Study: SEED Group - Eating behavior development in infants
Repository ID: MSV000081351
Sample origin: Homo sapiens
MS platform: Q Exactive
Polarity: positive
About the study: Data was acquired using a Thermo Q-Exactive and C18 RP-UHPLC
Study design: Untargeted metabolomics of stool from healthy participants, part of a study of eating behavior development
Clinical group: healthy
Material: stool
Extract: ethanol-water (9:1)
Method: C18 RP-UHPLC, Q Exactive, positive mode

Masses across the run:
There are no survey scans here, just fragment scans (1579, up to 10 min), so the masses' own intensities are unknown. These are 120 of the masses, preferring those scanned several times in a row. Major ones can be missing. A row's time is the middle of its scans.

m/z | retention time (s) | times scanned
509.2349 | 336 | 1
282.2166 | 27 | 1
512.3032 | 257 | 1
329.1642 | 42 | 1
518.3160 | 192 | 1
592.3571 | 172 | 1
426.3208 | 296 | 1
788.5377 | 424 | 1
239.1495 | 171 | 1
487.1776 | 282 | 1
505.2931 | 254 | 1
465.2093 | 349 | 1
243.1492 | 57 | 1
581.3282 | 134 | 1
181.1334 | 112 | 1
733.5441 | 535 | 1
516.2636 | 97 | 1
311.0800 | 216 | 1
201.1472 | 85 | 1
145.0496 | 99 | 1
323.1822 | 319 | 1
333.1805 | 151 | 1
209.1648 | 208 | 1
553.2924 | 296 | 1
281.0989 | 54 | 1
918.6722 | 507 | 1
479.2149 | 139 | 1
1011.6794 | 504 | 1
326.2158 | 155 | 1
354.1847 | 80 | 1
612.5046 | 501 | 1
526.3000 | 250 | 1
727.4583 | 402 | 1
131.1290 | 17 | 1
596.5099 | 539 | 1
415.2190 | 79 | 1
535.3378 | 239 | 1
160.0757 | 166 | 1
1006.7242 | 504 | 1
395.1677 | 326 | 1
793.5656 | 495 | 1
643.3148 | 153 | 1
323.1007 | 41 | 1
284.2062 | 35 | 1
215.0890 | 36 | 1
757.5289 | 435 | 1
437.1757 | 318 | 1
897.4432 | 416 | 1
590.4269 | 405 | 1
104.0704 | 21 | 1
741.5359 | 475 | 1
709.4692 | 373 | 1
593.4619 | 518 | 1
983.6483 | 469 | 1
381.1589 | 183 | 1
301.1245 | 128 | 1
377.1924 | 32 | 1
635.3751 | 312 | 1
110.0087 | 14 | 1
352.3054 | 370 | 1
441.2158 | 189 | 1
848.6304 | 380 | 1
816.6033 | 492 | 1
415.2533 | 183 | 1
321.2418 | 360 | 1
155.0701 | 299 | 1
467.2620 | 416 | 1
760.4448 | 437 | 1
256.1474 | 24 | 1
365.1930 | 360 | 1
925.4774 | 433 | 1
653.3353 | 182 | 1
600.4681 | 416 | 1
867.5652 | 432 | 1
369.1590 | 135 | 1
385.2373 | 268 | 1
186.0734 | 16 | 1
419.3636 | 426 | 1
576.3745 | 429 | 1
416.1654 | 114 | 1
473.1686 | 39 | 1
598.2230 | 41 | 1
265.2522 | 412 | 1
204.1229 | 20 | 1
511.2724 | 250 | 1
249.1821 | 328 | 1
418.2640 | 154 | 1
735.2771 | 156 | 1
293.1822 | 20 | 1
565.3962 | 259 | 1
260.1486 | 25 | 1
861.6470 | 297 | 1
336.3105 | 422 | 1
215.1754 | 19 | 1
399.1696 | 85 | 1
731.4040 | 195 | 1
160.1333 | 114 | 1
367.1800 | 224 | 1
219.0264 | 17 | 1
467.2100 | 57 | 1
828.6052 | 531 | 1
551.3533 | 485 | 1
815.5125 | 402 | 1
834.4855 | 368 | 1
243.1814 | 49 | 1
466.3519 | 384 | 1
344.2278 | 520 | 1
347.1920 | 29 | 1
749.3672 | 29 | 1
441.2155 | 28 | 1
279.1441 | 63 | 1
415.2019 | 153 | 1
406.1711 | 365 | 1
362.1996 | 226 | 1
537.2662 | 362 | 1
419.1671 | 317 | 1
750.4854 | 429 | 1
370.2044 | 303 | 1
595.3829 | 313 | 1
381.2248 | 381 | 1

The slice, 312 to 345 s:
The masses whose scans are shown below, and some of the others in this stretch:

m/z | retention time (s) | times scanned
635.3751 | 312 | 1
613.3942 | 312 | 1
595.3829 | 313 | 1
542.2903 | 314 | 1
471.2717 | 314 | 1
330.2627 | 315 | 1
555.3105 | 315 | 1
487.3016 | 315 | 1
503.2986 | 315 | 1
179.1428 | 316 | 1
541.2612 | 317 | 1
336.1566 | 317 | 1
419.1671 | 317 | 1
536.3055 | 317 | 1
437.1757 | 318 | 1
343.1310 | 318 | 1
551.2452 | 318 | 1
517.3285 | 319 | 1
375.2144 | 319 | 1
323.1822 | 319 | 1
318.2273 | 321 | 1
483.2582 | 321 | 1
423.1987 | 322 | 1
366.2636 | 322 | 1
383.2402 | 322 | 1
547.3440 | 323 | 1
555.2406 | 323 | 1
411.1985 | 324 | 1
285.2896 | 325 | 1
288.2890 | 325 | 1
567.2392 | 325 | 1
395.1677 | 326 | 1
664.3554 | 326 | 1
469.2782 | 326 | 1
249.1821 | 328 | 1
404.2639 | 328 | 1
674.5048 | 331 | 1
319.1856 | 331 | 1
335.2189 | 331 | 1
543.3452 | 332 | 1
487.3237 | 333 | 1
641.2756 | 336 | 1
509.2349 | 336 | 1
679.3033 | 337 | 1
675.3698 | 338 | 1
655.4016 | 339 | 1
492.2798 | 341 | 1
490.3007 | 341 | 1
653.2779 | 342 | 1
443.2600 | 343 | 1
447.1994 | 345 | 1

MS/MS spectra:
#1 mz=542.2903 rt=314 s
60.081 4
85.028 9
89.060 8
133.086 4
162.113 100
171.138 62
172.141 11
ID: Small ions: 171.138 C10H19O2+, 162.113 C7H16NO3+, 89.060 C4H9O2+, 85.028 C4H5O2+. Ranked ion formulas (unconfirmed): C34H40NO5+, score 0.40. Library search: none.

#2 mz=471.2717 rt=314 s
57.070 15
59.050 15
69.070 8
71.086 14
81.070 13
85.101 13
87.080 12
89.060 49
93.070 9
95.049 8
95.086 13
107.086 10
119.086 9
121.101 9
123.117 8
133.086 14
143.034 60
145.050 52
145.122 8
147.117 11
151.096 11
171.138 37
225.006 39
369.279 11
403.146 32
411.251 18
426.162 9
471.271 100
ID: Ion formula probably C26H40NaO6+. (p = 0.55).
Peak assignments: 57.070 C4H9+ | 59.050 C3H7O+ | 69.070 C5H9+ | 71.086 C5H11+ | 81.070 C6H9+ | 85.101 C6H13+ | 87.080 C5H11O+ | 93.070 C7H9+ | 95.049 C6H7O+ | 95.086 C7H11+ | 107.086 C8H11+ | 119.086 C9H11+ | 121.101 C9H13+ | 123.117 C9H15+ | 143.034 C6H7O4+ | 145.050 C6H9O4+ | 145.122 C8H17O2+ | 147.117 C11H15+ | 151.096 C6H15O4+ | 171.138 C10H19O2+ | 369.279 C25H37O2+ | 411.251 C24H36NaO4+ | 471.271 precursor

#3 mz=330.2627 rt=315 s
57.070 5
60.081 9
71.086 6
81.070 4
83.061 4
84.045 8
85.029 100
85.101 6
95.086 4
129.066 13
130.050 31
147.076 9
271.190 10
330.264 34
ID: Lipid: CAR 11:0 (C18H35NO4, [M+H]+).
Peak assignments: 57.070 C4H9+ | 60.081 C3H10N+ | 71.086 C5H11+ | 81.070 C6H9+ | 84.045 C4H6NO+ | 85.029 C4H5O2+ | 85.101 C6H13+ | 95.086 C7H11+ | 130.050 C5H8NO3+ | 271.190 C15H27O4+ | 330.264 precursor

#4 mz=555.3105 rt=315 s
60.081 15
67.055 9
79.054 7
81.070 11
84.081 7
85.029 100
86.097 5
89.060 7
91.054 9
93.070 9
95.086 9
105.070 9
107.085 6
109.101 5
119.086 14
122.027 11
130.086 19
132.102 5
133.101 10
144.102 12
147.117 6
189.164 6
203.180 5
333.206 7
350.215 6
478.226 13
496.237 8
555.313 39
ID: Small ions: 147.117 C11H15+, 144.102 C7H14NO2+, 130.086 C6H12NO2+, 119.086 C9H11+, 107.085 C8H11+, 105.070 C8H9+, 95.086 C7H11+, 93.070 C7H9+, 91.054 C7H7+, 89.060 C4H9O2+, 85.029 C4H5O2+, 84.081 C5H10N+, 81.070 C6H9+, 79.054 C6H7+, 67.055 C5H7+, 60.081 C3H10N+. Commonly read as 85.029 (the acylcarnitine marker), though other structures fit. Ranked ion formulas (unconfirmed): C28H47N2O7S+, score 0.14. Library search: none.

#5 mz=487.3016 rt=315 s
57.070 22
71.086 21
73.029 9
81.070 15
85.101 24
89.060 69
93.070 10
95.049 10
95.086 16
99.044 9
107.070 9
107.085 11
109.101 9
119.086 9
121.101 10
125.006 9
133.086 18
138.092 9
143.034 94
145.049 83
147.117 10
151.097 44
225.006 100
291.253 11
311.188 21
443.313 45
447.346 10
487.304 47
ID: Ion C27H44NaO6+, likely [M+Na]+ of C27H44O6; structure open. This scan alone may not settle the call. (p = 0.71).
Peak assignments: 57.070 C4H9+ | 71.086 C5H11+ | 73.029 C3H5O2+ | 81.070 C6H9+ | 85.101 C6H13+ | 93.070 C7H9+ | 95.049 C6H7O+ | 95.086 C7H11+ | 99.044 C5H7O2+ | 107.070 C4H11O3+ | 107.085 C8H11+ | 109.101 C8H13+ | 119.086 C9H11+ | 121.101 C9H13+ | 143.034 C6H7O4+ | 145.049 C6H9O4+ | 147.117 C11H15+ | 151.097 C6H15O4+ | 291.253 C16H35O4+ | 443.313 C26H44NaO4+ | 487.304 precursor

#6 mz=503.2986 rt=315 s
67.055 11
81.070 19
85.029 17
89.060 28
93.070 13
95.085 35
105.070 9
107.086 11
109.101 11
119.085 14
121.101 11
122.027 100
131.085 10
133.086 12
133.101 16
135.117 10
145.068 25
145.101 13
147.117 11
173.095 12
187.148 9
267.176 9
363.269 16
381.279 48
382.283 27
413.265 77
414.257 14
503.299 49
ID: Ion C27H44NaO7+, likely [M+Na]+ of C27H44O7; structure open. This scan alone may not settle the call. (p = 0.91).
Peak assignments: 67.055 C5H7+ | 81.070 C6H9+ | 85.029 C4H5O2+ | 93.070 C7H9+ | 95.085 C7H11+ | 105.070 C8H9+ | 107.086 C8H11+ | 109.101 C8H13+ | 119.085 C9H11+ | 121.101 C9H13+ | 131.085 C10H11+ | 135.117 C10H15+ | 145.101 C11H13+ | 147.117 C11H15+ | 173.095 C12H13O+ | 187.148 C14H19+ | 267.176 C19H23O+ | 363.269 C26H35O+ | 381.279 C26H37O2+ | 382.283 C24H39NaO2+• | 413.265 C24H38NaO4+ | 503.299 precursor
Ranked candidates for C27H44O7 [M+Na]+: CCOC(=O)OC1CCC2(C)C(C1)CC(O)C1C2CC(O)C2(C)C(C(C)CCC(=O)O)CCC12 0.18 | other 0.82

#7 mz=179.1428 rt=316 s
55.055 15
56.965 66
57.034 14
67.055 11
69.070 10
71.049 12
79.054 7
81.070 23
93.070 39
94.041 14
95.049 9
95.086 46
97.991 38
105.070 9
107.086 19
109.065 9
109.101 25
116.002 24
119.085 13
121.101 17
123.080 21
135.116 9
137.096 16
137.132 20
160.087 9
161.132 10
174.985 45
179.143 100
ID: The ion is C12H19O+. (p = 1.00).
Peak assignments: 55.055 C4H7+ | 57.034 C3H5O+ | 67.055 C5H7+ | 69.070 C5H9+ | 71.049 C4H7O+ | 79.054 C6H7+ | 81.070 C6H9+ | 93.070 C7H9+ | 94.041 C6H6O+• | 95.049 C6H7O+ | 95.086 C7H11+ | 105.070 C8H9+ | 107.086 C8H11+ | 109.065 C7H9O+ | 109.101 C8H13+ | 119.085 C9H11+ | 121.101 C9H13+ | 123.080 C8H11O+ | 135.116 C10H15+ | 137.096 C9H13O+ | 137.132 C10H17+ | 161.132 C12H17+ | 179.143 precursor

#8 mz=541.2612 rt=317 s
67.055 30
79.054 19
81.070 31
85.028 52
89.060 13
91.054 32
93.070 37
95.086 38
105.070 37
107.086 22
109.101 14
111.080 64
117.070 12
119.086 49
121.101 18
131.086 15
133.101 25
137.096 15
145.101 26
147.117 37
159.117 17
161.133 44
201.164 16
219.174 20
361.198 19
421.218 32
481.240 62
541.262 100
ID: Ion C25H42NaO11+, likely [M+Na]+ of C25H42O11; structure open. This ion alone may not settle the call. (p = 0.85).
Peak assignments: 67.055 C5H7+ | 79.054 C6H7+ | 81.070 C6H9+ | 85.028 C4H5O2+ | 89.060 C4H9O2+ | 91.054 C7H7+ | 93.070 C7H9+ | 95.086 C7H11+ | 105.070 C8H9+ | 107.086 C8H11+ | 109.101 C8H13+ | 111.080 C7H11O+ | 117.070 C9H9+ | 119.086 C9H11+ | 121.101 C9H13+ | 131.086 C10H11+ | 137.096 C9H13O+ | 145.101 C11H13+ | 147.117 C11H15+ | 159.117 C12H15+ | 161.133 C12H17+ | 201.164 C15H21+ | 219.174 C15H23O+ | 361.198 C19H30NaO5+ | 421.218 C21H34NaO7+ | 481.240 C23H38NaO9+ | 541.262 precursor

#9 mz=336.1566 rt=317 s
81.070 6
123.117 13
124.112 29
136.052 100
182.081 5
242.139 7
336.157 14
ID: Ion formula probably C15H27ClNO5+. (p = 0.50).
Peak assignments: 81.070 C6H9+ | 123.117 C9H15+ | 124.112 C8H14N+ | 136.052 C5H11ClNO+ | 182.081 C9H12NO3+ | 242.139 C12H20NO4+ | 336.157 precursor
Ranked candidates for C15H26ClNO5 [M+H]+: CC1(C)CC(OC(=O)CCC(=O)O)CC(C)(C)N1OCCCl (in silico) 0.15 | other 0.85

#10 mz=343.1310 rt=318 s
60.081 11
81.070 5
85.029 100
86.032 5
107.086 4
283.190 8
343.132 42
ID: Small ions: 85.029 C4H5O2+, 81.070 C6H9+, 60.081 C3H10N+. Commonly read as 85.029 (the acylcarnitine marker), though other structures fit. Ranked ion formulas (unconfirmed): C15H23N2O5S+, score 0.12. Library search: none.

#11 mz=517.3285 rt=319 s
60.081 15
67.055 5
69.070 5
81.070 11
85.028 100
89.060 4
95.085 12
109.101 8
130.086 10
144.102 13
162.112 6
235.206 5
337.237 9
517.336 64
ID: Small ions: 162.112 C7H16NO3+, 144.102 C7H14NO2+, 130.086 C6H12NO2+, 109.101 C8H13+, 95.085 C7H11+, 85.028 C4H5O2+, 81.070 C6H9+, 69.070 C5H9+, 60.081 C3H10N+. Commonly read as 85.028 (the acylcarnitine marker), though other structures fit. Ranked ion formulas (unconfirmed): C26H49N2O6S+, score 0.12; C29H45N2O6+, score 0.09. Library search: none.

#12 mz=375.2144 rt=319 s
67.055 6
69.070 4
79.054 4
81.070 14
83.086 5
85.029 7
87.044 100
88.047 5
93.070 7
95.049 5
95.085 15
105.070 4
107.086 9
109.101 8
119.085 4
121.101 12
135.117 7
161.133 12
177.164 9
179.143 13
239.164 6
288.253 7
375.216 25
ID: Ion formula probably C20H32NaO5+. (p = 0.55).
Peak assignments: 67.055 C5H7+ | 69.070 C5H9+ | 79.054 C6H7+ | 81.070 C6H9+ | 83.086 C6H11+ | 85.029 C4H5O2+ | 87.044 C4H7O2+ | 93.070 C7H9+ | 95.049 C6H7O+ | 95.085 C7H11+ | 105.070 C8H9+ | 107.086 C8H11+ | 109.101 C8H13+ | 119.085 C9H11+ | 121.101 C9H13+ | 135.117 C10H15+ | 161.133 C12H17+ | 177.164 C13H21+ | 179.143 C12H19O+ | 239.164 C14H23O3+ | 375.216 precursor

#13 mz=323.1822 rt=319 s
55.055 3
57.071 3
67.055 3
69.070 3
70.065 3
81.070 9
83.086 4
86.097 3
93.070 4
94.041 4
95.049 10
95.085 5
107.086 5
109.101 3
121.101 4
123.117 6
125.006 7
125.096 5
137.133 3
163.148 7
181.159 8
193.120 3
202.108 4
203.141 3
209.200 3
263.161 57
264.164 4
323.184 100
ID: Ion C16H28NaO5+, likely [M+Na]+ of C16H28O5; structure open. (p = 0.74).
Peak assignments: 55.055 C4H7+ | 57.071 C4H9+ | 67.055 C5H7+ | 69.070 C5H9+ | 81.070 C6H9+ | 83.086 C6H11+ | 93.070 C7H9+ | 95.049 C6H7O+ | 95.085 C7H11+ | 107.086 C8H11+ | 109.101 C8H13+ | 121.101 C9H13+ | 123.117 C9H15+ | 125.096 C8H13O+ | 137.133 C10H17+ | 163.148 C12H19+ | 181.159 C12H21O+ | 193.120 C10H18NaO2+ | 203.141 C12H20NaO+ | 263.161 C14H24NaO3+ | 323.184 precursor

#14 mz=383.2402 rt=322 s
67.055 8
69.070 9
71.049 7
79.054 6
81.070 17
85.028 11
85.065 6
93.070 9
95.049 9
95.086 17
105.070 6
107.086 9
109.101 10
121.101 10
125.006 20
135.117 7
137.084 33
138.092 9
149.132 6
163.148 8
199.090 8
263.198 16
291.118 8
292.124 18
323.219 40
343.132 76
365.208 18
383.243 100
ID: Losses from the precursor: C2H4O2 to 323.219. Small ions: 163.148 C12H19+, 149.132 C11H17+, 138.092 C8H12NO+, 135.117 C10H15+, 121.101 C9H13+, 109.101 C8H13+, 107.086 C8H11+, 105.070 C8H9+, 95.086 C7H11+, 95.049 C6H7O+, 93.070 C7H9+, 85.065 C5H9O+, 85.028 C4H5O2+, 81.070 C6H9+, 79.054 C6H7+, 71.049 C4H7O+, 69.070 C5H9+, 67.055 C5H7+. No confident formula. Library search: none.

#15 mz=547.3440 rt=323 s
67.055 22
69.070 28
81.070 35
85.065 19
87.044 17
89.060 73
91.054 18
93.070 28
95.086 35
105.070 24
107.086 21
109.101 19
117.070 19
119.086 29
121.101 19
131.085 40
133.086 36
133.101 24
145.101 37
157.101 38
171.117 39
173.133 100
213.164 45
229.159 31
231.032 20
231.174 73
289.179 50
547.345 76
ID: Small ions: 173.133 C13H17+, 171.117 C13H15+, 157.101 C12H13+, 145.101 C11H13+, 131.085 C10H11+, 121.101 C9H13+, 119.086 C9H11+, 117.070 C9H9+, 109.101 C8H13+, 107.086 C8H11+, 105.070 C8H9+, 95.086 C7H11+, 93.070 C7H9+, 91.054 C7H7+, 89.060 C4H9O2+, 87.044 C4H7O2+, 85.065 C5H9O+, 81.070 C6H9+, 69.070 C5H9+, 67.055 C5H7+. Commonly read as 91.054 (benzyl or tropylium), 89.060 (polyethylene glycol unit), though other structures fit. No confident formula. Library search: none.

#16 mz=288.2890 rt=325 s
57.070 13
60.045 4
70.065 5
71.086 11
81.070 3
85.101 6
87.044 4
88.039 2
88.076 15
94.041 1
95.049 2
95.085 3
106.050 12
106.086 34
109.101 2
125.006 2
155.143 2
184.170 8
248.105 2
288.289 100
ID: Ion formula probably C17H38NO2+. (p = 0.84).
Peak assignments: 57.070 C4H9+ | 71.086 C5H11+ | 81.070 C6H9+ | 85.101 C6H13+ | 87.044 C4H7O2+ | 95.085 C7H11+ | 109.101 C8H13+ | 155.143 C10H19O+ | 288.289 precursor

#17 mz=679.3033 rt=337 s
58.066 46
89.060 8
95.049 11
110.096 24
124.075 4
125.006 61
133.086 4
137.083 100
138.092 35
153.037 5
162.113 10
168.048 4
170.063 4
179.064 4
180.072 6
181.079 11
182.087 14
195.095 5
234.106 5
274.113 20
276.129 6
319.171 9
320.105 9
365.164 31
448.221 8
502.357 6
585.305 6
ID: Small ions: 162.113 C7H16NO3+, 138.092 C8H12NO+, 110.096 C7H12N+, 95.049 C6H7O+, 89.060 C4H9O2+, 58.066 C3H8N+. No confident formula. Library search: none.

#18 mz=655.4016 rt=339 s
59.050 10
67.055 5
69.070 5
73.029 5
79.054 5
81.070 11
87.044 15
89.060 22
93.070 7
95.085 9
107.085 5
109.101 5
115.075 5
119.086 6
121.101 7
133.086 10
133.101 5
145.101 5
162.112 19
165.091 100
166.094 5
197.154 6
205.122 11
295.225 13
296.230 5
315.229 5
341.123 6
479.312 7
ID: Ion formula probably C35H59O11+. (p = 0.71).
Peak assignments: 59.050 C3H7O+ | 67.055 C5H7+ | 69.070 C5H9+ | 73.029 C3H5O2+ | 79.054 C6H7+ | 81.070 C6H9+ | 87.044 C4H7O2+ | 89.060 C4H9O2+ | 93.070 C7H9+ | 95.085 C7H11+ | 107.085 C8H11+ | 109.101 C8H13+ | 115.075 C6H11O2+ | 119.086 C9H11+ | 121.101 C9H13+ | 145.101 C11H13+ | 165.091 C10H13O2+ | 197.154 C12H21O2+ | 205.122 C13H17O2+ | 295.225 C18H31O3+ | 341.123 C16H21O8+
Ranked candidates for C35H58O11 [M+H]+: Cc1c(C)c2c(c(C)c1OC1OC(C(=O)O)C(O)C(O)C1O)CCC(C)(CCCC(C)CCCC(C)(O)CCC(O)C(C)(C)O)O2 (in silico) 0.12 | Cc1c(C)c2c(c(C)c1O)CCC(C)(CCCC(C)CCCC(C)(O)CCC(O)C(C)(C)OC1OC(C(=O)O)C(O)C(O)C1O)O2 (in silico) 0.04 | other 0.84

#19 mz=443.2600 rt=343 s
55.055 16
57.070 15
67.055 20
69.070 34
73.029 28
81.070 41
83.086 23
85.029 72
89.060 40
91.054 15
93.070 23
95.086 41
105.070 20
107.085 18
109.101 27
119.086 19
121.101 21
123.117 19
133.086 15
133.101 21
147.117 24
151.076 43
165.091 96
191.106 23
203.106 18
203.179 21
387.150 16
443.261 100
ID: Small ions: 147.117 C11H15+, 123.117 C9H15+, 121.101 C9H13+, 119.086 C9H11+, 109.101 C8H13+, 107.085 C8H11+, 105.070 C8H9+, 95.086 C7H11+, 93.070 C7H9+, 91.054 C7H7+, 89.060 C4H9O2+, 85.029 C4H5O2+, 83.086 C6H11+, 81.070 C6H9+, 73.029 C3H5O2+, 69.070 C5H9+, 67.055 C5H7+, 57.070 C4H9+, 55.055 C4H7+. Commonly read as 91.054 (benzyl or tropylium), 89.060 (polyethylene glycol unit), though other structures fit. No confident formula. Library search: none.

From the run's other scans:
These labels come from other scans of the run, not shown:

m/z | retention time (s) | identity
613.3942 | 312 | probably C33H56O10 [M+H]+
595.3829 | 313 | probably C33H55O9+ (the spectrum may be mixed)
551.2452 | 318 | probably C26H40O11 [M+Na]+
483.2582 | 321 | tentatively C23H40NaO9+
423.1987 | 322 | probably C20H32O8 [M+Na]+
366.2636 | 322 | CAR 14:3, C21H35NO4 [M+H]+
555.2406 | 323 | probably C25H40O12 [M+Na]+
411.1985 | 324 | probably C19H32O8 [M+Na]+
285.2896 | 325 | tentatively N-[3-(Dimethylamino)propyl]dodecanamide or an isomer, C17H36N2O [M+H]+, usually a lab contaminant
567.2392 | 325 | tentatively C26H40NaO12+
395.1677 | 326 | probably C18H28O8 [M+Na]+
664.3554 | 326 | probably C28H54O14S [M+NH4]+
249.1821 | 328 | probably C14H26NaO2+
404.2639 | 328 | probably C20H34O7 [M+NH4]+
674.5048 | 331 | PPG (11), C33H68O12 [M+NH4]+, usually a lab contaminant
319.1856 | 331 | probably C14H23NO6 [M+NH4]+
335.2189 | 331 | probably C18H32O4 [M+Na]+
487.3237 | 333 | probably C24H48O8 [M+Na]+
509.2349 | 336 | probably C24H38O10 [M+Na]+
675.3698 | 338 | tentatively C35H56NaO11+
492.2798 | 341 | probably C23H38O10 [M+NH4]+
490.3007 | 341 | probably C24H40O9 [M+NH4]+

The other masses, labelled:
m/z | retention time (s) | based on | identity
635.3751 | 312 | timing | probably [M+Na]+ of the molecule that gives 613.3942 (C33H56O10)
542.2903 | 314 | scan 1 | no label
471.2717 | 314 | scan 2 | tentatively C26H40NaO6+
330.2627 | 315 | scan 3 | CAR 11:0, C18H35NO4 [M+H]+
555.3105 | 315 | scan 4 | no label
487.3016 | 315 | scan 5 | probably C27H44O6 [M+Na]+
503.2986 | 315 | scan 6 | probably C27H44O7 [M+Na]+
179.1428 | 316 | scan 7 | C12H19O+
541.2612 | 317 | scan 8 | probably C25H42O11 [M+Na]+
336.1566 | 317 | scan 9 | tentatively C15H27ClNO5+
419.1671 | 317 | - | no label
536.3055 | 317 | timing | probably [M+NH4]+ of the molecule that gives 541.2612 (C25H42O11)
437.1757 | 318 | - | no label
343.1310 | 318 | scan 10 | no label
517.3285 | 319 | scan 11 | no label
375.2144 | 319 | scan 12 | tentatively C20H32NaO5+
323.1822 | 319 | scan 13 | probably C16H28O5 [M+Na]+
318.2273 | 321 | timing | probably [M+NH4]+ of the molecule that gives 323.1822 (C16H28O5)
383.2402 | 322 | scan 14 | no label
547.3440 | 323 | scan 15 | no label
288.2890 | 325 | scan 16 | tentatively C17H38NO2+
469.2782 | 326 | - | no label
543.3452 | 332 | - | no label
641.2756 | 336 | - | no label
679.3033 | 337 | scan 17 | no label
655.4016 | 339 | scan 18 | tentatively C35H59O11+
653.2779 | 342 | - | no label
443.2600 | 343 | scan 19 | no label
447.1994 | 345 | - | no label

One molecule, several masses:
- At 312 s, 2 masses probably come from one molecule, C33H56O10: 613.3942 [M+H]+ and 635.3751 [M+Na]+.
- At 317 s, 2 masses probably come from one molecule, C25H42O11: 541.2612 [M+Na]+ and 536.3055 [M+NH4]+.
- At 319 s, 2 masses probably come from one molecule, C16H28O5: 323.1822 [M+Na]+ and 318.2273 [M+NH4]+.